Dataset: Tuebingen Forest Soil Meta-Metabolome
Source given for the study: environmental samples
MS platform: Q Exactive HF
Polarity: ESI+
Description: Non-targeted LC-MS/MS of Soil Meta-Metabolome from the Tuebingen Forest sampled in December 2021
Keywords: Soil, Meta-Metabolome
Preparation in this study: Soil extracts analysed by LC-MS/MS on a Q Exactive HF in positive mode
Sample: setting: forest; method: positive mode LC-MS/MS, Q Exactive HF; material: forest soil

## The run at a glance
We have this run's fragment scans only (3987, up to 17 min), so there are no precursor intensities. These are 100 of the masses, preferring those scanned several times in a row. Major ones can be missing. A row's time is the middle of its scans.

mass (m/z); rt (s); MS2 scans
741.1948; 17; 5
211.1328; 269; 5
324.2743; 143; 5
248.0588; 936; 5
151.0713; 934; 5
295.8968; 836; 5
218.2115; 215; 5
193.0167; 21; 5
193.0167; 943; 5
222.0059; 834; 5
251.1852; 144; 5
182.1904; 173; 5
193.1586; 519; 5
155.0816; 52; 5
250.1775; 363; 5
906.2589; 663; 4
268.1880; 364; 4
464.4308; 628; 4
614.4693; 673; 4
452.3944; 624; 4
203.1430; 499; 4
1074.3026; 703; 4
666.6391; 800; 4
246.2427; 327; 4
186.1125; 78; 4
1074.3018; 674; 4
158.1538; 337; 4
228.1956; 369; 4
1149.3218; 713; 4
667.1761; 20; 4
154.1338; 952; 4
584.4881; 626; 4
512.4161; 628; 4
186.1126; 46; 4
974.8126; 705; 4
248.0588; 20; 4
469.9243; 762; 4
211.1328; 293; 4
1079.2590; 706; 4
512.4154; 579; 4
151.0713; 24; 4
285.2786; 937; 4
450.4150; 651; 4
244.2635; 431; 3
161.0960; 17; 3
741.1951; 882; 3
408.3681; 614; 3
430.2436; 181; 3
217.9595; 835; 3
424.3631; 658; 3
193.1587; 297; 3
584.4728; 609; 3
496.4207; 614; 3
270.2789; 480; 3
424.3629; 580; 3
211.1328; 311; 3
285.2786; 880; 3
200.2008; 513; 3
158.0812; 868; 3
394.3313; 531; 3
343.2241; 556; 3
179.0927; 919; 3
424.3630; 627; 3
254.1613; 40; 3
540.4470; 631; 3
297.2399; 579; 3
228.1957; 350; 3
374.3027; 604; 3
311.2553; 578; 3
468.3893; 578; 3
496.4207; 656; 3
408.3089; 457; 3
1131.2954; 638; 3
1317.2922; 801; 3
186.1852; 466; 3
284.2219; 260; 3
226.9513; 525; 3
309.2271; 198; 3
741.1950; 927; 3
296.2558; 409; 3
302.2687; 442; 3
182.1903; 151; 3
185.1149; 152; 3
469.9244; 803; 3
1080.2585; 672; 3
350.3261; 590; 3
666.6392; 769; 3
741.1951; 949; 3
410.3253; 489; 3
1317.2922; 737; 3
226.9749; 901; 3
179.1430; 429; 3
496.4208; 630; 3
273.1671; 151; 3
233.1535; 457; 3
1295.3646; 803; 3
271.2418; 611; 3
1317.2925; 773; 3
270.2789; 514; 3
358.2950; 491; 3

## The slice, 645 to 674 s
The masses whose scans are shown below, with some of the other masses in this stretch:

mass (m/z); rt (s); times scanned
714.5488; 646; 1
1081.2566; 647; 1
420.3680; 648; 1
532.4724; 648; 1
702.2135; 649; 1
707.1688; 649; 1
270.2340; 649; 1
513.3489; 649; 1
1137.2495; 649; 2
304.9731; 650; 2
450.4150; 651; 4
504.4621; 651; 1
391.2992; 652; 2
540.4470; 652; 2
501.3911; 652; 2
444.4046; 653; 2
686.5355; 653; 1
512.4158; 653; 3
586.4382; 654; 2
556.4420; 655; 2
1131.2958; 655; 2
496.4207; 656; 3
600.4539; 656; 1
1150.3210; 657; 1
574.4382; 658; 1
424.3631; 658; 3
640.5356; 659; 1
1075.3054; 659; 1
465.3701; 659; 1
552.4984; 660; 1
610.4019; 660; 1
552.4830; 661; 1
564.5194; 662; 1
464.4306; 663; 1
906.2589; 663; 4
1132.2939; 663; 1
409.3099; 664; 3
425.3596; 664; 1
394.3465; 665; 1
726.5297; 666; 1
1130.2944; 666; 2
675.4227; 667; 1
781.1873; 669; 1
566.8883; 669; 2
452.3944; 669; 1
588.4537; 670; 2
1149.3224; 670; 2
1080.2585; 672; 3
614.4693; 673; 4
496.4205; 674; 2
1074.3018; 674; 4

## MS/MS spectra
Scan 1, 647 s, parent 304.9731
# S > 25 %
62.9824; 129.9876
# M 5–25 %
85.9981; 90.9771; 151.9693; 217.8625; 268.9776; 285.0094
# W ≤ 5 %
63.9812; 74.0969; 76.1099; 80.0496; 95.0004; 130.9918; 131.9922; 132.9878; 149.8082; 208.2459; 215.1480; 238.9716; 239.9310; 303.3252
Reads as inorganic or metal-containing ion.

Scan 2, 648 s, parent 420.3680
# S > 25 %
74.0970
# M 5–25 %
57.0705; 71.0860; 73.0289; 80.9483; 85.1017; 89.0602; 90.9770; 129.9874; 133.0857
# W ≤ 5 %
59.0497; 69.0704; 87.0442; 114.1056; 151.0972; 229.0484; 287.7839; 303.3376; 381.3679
Ion formula C23H50NO5+; adduct and structure open.
Annotated peaks:
- 57.0705 = C4H9+
- 59.0497 = C3H7O+
- 71.0860 = C5H11+
- 73.0289 = C3H5O2+
- 85.1017 = C6H13+
- 87.0442 = C4H7O2+

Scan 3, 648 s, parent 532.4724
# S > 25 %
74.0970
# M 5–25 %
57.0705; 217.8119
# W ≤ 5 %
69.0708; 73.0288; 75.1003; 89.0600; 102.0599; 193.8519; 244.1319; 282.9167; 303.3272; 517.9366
Tentative composition C34H62NO3+. This scan alone may not settle the call.
Annotated peaks:
- 57.0705 = C4H9+

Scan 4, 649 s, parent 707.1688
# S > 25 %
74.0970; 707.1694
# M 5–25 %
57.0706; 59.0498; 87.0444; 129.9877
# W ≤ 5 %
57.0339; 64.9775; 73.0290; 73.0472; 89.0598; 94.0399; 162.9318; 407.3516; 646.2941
Low-mass fragments fit 94.0399 C4H4N3+, 89.0598 C4H9O2+, 87.0444 C4H7O2+, 74.0970 C4H12N+, 73.0290 C3H5O2+, 57.0339 C3H5O+.

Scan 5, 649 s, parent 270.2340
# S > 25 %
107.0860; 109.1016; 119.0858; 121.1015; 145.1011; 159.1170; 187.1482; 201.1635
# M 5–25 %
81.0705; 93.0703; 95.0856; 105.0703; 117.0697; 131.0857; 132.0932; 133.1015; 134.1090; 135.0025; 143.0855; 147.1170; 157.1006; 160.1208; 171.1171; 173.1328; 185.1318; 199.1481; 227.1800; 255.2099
Unknown.

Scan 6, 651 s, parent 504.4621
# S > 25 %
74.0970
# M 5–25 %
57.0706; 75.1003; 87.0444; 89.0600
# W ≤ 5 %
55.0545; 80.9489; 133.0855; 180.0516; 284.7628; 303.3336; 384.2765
Candidate ion formulas, none certain: C29H62NO5+ 0.73. Under C29H62NO5+: fragments: 87.0444 C4H7O2+, 57.0706 C4H9+.

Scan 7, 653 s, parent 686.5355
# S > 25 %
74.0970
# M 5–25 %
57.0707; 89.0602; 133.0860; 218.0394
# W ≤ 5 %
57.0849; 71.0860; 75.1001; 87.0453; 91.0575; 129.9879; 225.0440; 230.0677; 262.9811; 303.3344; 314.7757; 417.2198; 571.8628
Low-mass fragments fit 133.0860 C6H13O3+, 89.0602 C4H9O2+, 74.0970 C4H12N+.

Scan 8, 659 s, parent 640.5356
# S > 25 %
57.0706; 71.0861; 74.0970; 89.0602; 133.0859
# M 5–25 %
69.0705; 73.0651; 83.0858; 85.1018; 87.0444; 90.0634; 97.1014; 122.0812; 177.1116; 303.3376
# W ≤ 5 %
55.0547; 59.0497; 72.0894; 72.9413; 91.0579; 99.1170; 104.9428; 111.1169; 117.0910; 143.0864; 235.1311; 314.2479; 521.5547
Ion formula C34H74NO9+; adduct and structure open. Likely class: Organooxygen compounds.
Annotated peaks:
- 57.0706 = C4H9+
- 59.0497 = C3H7O+
- 69.0705 = C5H9+
- 71.0861 = C5H11+
- 73.0651 = C4H9O+
- 83.0858 = C6H11+
- 85.1018 = C6H13+
- 87.0444 = C4H7O2+
- 97.1014 = C7H13+
- 99.1170 = C7H15+
- 111.1169 = C8H15+
- 117.0910 = C6H13O2+
- 314.2479 = C21H32NO+

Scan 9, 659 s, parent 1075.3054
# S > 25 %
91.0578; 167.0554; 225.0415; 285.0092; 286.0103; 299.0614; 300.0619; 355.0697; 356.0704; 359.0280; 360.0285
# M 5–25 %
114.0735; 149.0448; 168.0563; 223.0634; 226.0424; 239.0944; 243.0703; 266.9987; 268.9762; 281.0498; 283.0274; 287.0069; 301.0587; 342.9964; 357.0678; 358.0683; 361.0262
Reads as siloxane background ion.

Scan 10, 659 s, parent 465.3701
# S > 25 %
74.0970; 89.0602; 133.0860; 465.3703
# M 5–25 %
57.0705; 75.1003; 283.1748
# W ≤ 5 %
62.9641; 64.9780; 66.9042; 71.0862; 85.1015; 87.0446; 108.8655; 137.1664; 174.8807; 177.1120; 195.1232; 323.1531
Low-mass fragments fit 133.0860 C6H13O3+, 89.0602 C4H9O2+, 85.1015 C6H13+, 74.0970 C4H12N+.

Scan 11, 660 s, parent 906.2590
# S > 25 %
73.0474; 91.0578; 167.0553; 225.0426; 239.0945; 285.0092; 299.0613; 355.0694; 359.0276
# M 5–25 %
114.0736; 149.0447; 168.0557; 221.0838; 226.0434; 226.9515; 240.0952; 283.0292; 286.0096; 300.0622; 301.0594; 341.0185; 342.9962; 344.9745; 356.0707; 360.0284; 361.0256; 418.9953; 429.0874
Reads as siloxane background ion.

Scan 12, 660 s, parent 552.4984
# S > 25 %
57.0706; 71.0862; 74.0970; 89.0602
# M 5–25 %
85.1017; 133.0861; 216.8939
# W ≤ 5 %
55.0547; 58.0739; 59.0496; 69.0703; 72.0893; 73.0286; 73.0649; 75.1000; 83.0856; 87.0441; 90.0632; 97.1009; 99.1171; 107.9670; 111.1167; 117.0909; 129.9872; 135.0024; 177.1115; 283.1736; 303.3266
Low-mass fragments fit 133.0861 C6H13O3+, 89.0602 C4H9O2+, 85.1017 C6H13+, 74.0970 C4H12N+, 71.0862 C5H11+.

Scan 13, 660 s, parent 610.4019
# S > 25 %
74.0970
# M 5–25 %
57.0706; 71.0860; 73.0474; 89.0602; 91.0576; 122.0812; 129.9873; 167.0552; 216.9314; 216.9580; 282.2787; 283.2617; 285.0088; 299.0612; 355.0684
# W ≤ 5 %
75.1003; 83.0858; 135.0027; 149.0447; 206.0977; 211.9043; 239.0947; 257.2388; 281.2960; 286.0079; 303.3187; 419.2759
Low-mass fragments fit 122.0812 C4H12NO3+, 89.0602 C4H9O2+, 74.0970 C4H12N+, 71.0860 C5H11+.

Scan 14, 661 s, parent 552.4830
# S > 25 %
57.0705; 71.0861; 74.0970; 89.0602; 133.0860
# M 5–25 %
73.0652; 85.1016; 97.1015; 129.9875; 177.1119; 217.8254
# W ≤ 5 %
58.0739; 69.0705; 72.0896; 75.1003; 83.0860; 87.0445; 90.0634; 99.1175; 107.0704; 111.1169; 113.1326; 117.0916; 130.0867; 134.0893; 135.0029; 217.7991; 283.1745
Ion formula C30H66NO7+; adduct and structure open. Likely class: Organooxygen compounds.
Annotated peaks:
- 57.0705 = C4H9+
- 69.0705 = C5H9+
- 71.0861 = C5H11+
- 73.0652 = C4H9O+
- 83.0860 = C6H11+
- 85.1016 = C6H13+
- 97.1015 = C7H13+

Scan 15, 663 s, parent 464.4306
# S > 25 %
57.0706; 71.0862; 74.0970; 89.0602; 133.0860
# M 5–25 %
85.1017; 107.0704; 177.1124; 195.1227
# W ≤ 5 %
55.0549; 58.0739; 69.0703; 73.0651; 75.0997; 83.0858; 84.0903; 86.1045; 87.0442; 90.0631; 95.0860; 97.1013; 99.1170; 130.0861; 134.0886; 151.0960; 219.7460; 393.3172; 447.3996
Ion formula C26H58NO5+; adduct and structure open. Likely class: Organooxygen compounds.
Annotated peaks:
- 57.0706 = C4H9+
- 69.0703 = C5H9+
- 71.0862 = C5H11+
- 83.0858 = C6H11+
- 85.1017 = C6H13+
- 97.1013 = C7H13+
- 107.0704 = C4H11O3+
- 151.0960 = C6H15O4+
- 195.1227 = C8H19O5+

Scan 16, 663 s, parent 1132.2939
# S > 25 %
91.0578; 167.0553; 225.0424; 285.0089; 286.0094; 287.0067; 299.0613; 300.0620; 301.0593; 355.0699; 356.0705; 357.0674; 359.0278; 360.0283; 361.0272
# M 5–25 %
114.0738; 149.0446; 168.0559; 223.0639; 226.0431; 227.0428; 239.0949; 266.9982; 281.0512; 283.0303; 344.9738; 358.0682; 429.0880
Reads as siloxane background ion.

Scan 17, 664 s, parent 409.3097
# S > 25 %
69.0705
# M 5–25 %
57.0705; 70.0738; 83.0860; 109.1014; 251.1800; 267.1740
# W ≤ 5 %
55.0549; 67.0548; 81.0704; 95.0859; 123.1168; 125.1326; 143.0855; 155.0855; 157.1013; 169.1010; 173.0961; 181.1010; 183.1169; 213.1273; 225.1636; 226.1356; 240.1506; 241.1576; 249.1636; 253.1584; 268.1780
Ion formula C28H41O2+; adduct and structure open.
Annotated peaks:
- 55.0549 = C4H7+
- 57.0705 = C4H9+
- 69.0705 = C5H9+
- 81.0704 = C6H9+
- 83.0860 = C6H11+
- 95.0859 = C7H11+
- 109.1014 = C8H13+
- 125.1326 = C9H17+
- 155.0855 = C12H11+
- 213.1273 = C15H17O+
- 251.1800 = C19H23+
Ranked candidates for C28H40O2 [M+H]+:
- Tricholimbrin C, Cc1c2c(cc3c1CCC1(C)C3C(=O)CC1C(C)C=CC(C)C(C)C)CCC(O)C2, p=7%
- Citreoanthrasteroide A, Cc1c2c(cc3c1C(=O)CC1(C)C3CCC1C(C)C=CC(C)C(C)C)CCC(O)C2, p=3%
- other, p=90%

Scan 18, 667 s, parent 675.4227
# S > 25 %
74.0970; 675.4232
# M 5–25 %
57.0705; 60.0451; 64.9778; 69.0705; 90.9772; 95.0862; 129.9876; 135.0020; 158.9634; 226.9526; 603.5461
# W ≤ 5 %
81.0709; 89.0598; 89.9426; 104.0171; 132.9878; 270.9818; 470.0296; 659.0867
Low-mass fragments fit 95.0862 C7H11+, 89.0598 C4H9O2+, 74.0970 C4H12N+, 69.0705 C5H9+.

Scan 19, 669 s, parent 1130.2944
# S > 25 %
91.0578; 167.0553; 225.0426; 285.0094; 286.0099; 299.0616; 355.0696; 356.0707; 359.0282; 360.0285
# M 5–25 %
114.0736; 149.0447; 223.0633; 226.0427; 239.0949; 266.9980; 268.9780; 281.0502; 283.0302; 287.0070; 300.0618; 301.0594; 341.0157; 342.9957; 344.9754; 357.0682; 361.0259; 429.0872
Reads as siloxane background ion.

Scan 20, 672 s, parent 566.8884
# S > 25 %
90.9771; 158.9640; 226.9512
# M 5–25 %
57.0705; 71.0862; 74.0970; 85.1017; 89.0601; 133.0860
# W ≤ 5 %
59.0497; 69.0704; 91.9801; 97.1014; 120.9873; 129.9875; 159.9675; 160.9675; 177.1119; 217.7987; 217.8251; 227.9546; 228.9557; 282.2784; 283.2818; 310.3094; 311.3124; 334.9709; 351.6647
Reads as salt cluster ion.

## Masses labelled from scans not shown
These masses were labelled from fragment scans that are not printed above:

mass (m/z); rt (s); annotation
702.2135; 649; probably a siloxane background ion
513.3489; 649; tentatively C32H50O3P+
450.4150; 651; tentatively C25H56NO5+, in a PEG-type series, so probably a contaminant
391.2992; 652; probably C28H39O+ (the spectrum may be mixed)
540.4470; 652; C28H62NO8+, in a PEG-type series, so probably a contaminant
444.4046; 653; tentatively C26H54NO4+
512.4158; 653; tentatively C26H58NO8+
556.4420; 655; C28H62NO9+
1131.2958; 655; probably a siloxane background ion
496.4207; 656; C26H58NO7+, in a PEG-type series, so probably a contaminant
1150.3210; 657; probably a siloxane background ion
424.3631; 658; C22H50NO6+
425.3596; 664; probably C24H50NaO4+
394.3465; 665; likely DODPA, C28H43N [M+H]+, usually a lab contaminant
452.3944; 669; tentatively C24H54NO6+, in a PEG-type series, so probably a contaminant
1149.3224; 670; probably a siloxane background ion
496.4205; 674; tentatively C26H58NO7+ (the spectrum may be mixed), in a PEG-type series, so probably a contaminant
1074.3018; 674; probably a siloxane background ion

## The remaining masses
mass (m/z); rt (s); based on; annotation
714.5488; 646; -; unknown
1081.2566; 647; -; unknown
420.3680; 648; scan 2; C23H50NO5+
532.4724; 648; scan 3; tentatively C34H62NO3+
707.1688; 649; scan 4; unknown
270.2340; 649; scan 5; unknown
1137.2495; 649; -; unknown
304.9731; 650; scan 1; probably an inorganic or metal-containing ion
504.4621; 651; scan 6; unknown
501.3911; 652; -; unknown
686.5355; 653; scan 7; unknown
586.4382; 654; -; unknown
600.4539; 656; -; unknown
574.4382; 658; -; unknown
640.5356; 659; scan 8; C34H74NO9+
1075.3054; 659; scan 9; probably a siloxane background ion
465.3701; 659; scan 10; unknown
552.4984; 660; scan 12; unknown
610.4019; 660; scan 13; unknown
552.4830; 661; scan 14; C30H66NO7+
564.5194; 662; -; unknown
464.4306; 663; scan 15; C26H58NO5+
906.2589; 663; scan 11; probably a siloxane background ion
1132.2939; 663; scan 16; probably a siloxane background ion
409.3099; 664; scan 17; C28H41O2+
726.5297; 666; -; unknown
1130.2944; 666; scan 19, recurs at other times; probably a siloxane background ion (perhaps background, or a peak's tail)
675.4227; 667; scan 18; unknown
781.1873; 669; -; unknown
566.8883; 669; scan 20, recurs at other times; probably a salt cluster ion (perhaps background, or a peak's tail)
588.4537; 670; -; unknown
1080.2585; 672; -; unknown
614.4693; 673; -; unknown